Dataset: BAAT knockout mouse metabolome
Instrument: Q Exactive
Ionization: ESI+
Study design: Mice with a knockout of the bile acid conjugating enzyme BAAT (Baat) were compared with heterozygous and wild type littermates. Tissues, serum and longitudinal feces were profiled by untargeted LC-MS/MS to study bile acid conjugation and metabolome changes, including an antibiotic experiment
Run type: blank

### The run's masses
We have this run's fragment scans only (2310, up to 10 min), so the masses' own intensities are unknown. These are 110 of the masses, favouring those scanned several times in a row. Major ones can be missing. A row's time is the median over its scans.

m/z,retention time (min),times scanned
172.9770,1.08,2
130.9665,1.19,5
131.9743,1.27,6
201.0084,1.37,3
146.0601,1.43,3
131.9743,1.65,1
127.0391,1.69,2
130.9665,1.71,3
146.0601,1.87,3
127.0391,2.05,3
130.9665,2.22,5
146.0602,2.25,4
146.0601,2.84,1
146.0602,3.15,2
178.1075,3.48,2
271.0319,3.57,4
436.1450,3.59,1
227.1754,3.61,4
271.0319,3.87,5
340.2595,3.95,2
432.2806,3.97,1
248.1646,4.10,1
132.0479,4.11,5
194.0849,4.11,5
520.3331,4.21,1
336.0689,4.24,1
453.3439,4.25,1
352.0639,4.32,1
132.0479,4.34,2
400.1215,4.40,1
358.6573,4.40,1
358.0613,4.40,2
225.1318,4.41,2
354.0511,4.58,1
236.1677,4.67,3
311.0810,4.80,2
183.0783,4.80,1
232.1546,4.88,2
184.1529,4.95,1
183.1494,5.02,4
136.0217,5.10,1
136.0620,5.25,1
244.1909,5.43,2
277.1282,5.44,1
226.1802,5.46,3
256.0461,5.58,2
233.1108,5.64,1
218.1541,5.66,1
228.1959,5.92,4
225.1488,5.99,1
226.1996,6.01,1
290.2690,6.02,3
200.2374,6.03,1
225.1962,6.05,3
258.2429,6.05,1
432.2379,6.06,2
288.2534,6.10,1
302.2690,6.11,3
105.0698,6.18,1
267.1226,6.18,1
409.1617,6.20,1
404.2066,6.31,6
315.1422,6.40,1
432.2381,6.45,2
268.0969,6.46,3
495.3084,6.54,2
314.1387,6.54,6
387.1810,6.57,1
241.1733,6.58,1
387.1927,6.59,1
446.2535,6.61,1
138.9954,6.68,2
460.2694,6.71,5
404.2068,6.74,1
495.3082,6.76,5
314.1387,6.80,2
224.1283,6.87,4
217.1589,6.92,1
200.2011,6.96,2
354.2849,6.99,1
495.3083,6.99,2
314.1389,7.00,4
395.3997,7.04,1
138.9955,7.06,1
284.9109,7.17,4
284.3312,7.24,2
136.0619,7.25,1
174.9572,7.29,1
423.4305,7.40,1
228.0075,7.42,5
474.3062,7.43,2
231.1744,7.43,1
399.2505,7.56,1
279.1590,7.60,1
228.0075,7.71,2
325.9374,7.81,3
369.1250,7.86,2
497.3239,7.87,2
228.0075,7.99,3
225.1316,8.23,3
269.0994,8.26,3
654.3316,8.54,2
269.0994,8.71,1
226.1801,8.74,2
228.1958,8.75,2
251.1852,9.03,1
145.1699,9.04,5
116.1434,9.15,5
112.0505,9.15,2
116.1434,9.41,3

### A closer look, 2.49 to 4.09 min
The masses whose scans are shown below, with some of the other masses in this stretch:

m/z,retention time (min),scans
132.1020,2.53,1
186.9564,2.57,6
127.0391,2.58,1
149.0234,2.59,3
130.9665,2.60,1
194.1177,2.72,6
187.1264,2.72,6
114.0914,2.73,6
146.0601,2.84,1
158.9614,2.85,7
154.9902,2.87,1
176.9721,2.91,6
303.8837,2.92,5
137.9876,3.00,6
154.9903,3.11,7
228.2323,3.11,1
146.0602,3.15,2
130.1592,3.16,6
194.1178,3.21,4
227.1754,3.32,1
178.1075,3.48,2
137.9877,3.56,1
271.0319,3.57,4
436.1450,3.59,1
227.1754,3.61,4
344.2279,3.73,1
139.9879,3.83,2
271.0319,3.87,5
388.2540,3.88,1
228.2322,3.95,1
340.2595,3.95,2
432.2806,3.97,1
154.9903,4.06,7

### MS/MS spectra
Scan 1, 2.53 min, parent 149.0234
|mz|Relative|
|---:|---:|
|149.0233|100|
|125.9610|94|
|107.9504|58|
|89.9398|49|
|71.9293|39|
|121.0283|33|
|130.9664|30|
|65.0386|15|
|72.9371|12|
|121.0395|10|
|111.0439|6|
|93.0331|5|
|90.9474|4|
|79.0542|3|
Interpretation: Likely inorganic or metal-containing ion.

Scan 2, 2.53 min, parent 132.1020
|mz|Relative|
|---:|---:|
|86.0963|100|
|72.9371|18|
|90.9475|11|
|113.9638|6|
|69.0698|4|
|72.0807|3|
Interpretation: Mass differences fit CH2O2 to 86.0963. [M+H]+ of C6H13NO2; a weak lead is Isoleucine, CCC(C)C(N)C(=O)O or something close to it. Likely class: Carboxylic acids and derivatives.

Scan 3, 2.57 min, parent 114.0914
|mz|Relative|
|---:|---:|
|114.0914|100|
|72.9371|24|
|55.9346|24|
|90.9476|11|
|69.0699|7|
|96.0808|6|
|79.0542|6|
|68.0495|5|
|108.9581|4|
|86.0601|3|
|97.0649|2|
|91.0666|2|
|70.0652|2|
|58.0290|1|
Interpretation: Mass differences fit H2O to 96.0808, H2O + NH3 to 79.0542, CH3NO to 69.0699, C2H6O to 68.0495. Ion C6H12NO+, likely [M+H]+ of C6H11NO; structure open.

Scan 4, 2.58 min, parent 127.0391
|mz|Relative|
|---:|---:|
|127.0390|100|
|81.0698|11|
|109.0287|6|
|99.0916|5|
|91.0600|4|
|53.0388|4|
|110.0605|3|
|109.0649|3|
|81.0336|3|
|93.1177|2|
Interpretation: Mass differences fit H2O to 109.0287, CH2O2 to 81.0336, C2H2O3 to 53.0388. The ion is C6H7O3+.

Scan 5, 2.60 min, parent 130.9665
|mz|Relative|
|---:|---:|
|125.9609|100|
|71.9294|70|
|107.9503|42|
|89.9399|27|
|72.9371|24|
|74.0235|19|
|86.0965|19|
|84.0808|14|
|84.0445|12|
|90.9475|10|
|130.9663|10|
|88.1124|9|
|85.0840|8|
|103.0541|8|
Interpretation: Reads as iron adduct ion (FeC2H5NO2+).

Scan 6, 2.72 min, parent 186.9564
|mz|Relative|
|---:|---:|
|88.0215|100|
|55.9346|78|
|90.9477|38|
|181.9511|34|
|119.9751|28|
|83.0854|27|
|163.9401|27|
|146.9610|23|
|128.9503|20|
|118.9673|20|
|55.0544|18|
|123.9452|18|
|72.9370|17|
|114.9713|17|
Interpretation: Likely inorganic or metal-containing ion.

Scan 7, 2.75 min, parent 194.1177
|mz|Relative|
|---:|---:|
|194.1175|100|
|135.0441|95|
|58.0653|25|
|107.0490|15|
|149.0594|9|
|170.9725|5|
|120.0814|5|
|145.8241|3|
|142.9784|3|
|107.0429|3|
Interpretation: Mass differences fit C3H9N to 135.0441. Tentatively (4-carboxyphenyl)methyl-trimethylazanium, C[N+](C)(C)Cc1ccc(C(=O)O)cc1 (C11H16NO2, [M]+).
Candidates for C11H16NO2 [M]+, with the chance of each:
  (4-carboxyphenyl)methyl-trimethylazanium, C[N+](C)(C)Cc1ccc(C(=O)O)cc1: 0.56
  (3-carboxyphenyl)methyl-trimethylazanium, C[N+](C)(C)Cc1cccc(C(=O)O)c1: 0.06
  something else: 0.38

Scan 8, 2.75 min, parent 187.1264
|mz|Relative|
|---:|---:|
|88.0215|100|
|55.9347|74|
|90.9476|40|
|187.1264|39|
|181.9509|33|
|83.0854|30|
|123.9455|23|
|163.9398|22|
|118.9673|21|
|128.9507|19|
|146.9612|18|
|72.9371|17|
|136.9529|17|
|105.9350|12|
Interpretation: The ion is C9H19N2S+. A better scan would help confirm this. Much of the strong signal is not assigned to this ion.

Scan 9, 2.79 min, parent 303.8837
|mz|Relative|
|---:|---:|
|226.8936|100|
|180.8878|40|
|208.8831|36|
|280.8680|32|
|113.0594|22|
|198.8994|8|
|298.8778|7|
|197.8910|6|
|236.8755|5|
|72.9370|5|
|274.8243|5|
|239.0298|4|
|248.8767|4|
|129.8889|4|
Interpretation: Likely inorganic or metal-containing ion.

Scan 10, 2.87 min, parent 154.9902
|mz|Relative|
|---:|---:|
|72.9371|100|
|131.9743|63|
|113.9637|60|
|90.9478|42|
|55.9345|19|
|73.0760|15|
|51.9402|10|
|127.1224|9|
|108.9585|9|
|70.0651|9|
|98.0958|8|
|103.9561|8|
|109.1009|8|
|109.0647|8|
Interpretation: Likely inorganic or metal-containing ion.

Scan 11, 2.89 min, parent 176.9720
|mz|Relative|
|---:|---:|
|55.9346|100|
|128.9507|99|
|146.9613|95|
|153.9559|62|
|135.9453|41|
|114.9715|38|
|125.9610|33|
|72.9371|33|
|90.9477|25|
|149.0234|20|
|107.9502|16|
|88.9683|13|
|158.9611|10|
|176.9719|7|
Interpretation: Likely inorganic or metal-containing ion.

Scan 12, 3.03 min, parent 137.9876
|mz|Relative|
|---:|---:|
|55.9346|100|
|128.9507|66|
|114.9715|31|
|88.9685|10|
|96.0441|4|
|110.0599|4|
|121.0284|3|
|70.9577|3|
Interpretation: Likely inorganic or metal-containing ion.

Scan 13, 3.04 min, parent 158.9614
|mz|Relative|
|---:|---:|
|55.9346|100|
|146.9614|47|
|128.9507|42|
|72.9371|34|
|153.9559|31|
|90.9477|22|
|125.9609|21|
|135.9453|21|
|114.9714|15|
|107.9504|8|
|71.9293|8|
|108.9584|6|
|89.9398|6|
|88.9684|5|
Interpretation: Likely salt cluster ion.

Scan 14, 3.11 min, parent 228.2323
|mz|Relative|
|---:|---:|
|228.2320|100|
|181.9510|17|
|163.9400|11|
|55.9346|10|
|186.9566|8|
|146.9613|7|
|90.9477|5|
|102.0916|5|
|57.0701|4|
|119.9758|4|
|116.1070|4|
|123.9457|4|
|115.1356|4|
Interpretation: Likely inorganic or metal-containing ion.

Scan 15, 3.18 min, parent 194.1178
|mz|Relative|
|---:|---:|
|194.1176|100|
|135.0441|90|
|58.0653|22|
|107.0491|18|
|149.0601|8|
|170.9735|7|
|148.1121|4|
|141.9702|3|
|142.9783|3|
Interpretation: Mass differences fit C3H9N to 135.0441. Tentatively (4-carboxyphenyl)methyl-trimethylazanium, C[N+](C)(C)Cc1ccc(C(=O)O)cc1 (C11H16NO2, [M]+).
Candidates for C11H16NO2 [M]+, with the chance of each:
  (4-carboxyphenyl)methyl-trimethylazanium, C[N+](C)(C)Cc1ccc(C(=O)O)cc1: 0.56
  (3-carboxyphenyl)methyl-trimethylazanium, C[N+](C)(C)Cc1cccc(C(=O)O)c1: 0.06
  something else: 0.38

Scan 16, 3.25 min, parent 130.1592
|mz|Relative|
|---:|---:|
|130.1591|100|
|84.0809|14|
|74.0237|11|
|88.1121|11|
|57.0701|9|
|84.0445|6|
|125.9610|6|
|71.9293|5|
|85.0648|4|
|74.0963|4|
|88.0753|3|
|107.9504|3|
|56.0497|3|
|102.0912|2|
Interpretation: Mass differences fit C3H6 to 88.1121, C4H8 to 74.0963. Tentative composition C8H20N+.

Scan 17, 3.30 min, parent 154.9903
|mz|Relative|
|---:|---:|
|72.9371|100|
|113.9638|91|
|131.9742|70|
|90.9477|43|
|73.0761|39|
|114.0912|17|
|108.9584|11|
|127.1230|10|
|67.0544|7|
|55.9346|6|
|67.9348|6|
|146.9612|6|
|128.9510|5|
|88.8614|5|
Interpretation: Likely inorganic or metal-containing ion.

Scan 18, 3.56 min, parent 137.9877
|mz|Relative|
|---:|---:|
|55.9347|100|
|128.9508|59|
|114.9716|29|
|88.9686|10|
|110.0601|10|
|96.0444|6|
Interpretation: Likely inorganic or metal-containing ion.

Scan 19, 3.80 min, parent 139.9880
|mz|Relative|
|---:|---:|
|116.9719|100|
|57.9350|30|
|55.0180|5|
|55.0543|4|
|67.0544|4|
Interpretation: Likely inorganic or metal-containing ion.

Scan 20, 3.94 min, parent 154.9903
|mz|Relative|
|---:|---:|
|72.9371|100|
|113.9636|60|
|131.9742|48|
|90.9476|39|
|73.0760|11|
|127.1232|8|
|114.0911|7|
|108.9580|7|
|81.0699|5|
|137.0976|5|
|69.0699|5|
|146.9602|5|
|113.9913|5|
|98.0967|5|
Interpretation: Likely inorganic or metal-containing ion.

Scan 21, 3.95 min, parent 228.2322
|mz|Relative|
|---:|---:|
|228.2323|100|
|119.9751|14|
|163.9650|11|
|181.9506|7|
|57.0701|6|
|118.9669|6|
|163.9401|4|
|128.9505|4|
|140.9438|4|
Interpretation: Likely inorganic or metal-containing ion.

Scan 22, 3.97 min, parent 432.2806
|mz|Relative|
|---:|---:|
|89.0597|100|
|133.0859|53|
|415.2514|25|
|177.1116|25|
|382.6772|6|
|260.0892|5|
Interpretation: Likely Nonaethylene glycol, OCCOCCOCCOCCOCCOCCOCCOCCOCCO (C18H38O10, [M+NH4]+). Likely class: Organooxygen compounds.
Candidates for C18H38O10 [M+NH4]+, with the chance of each:
  Nonaethylene glycol, OCCOCCOCCOCCOCCOCCOCCOCCOCCO: 0.87
  something else: 0.13

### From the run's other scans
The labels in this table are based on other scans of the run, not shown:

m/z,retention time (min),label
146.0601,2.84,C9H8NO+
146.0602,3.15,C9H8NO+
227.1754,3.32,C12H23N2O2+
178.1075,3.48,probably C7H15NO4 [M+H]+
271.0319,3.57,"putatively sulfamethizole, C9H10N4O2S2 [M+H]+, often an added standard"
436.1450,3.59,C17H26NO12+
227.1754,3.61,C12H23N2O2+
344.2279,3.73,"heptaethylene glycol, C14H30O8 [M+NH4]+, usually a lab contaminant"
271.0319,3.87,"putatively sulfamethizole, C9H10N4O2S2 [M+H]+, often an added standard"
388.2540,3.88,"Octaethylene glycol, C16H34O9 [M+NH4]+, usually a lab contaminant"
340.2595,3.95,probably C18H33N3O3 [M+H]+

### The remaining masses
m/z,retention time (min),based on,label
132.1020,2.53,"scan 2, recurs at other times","tentatively Isoleucine or an isomer, C6H13NO2 [M+H]+ (perhaps background, or a peak's tail)"
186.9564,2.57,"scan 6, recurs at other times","probably an inorganic or metal-containing ion (perhaps background, or a peak's tail)"
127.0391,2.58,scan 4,probably C6H7O3+
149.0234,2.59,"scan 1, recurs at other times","probably an inorganic or metal-containing ion (perhaps background, or a peak's tail)"
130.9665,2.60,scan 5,probably an iron adduct ion
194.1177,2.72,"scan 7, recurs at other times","tentatively (4-carboxyphenyl)methyl-trimethylazanium, C11H16NO2 [M]+, usually a lab contaminant (perhaps background, or a peak's tail)"
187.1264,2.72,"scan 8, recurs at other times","probably C9H19N2S+ (the spectrum may be mixed) (perhaps background, or a peak's tail)"
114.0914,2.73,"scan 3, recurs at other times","probably C6H11NO [M+H]+ (perhaps background, or a peak's tail)"
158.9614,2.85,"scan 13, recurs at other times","probably a salt cluster ion (perhaps background, or a peak's tail)"
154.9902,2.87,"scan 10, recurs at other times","probably an inorganic or metal-containing ion (perhaps background, or a peak's tail)"
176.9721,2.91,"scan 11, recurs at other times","probably an inorganic or metal-containing ion (perhaps background, or a peak's tail)"
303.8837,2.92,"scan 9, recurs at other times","probably an inorganic or metal-containing ion (perhaps background, or a peak's tail)"
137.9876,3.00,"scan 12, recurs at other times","probably an inorganic or metal-containing ion (perhaps background, or a peak's tail)"
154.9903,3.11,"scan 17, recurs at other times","probably an inorganic or metal-containing ion (perhaps background, or a peak's tail)"
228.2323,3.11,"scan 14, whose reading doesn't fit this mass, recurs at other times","unassigned (perhaps background, or a peak's tail)"
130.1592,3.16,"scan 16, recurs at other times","tentatively C8H20N+ (perhaps background, or a peak's tail)"
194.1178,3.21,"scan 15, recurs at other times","tentatively (4-carboxyphenyl)methyl-trimethylazanium, C11H16NO2 [M]+, usually a lab contaminant (perhaps background, or a peak's tail)"
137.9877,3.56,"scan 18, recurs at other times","probably an inorganic or metal-containing ion (perhaps background, or a peak's tail)"
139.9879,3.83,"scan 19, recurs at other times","probably an inorganic or metal-containing ion (perhaps background, or a peak's tail)"
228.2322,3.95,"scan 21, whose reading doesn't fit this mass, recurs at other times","unassigned (perhaps background, or a peak's tail)"
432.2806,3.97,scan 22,"likely Nonaethylene glycol, C18H38O10 [M+NH4]+, usually a lab contaminant"
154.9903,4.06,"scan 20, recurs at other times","probably an inorganic or metal-containing ion (perhaps background, or a peak's tail)"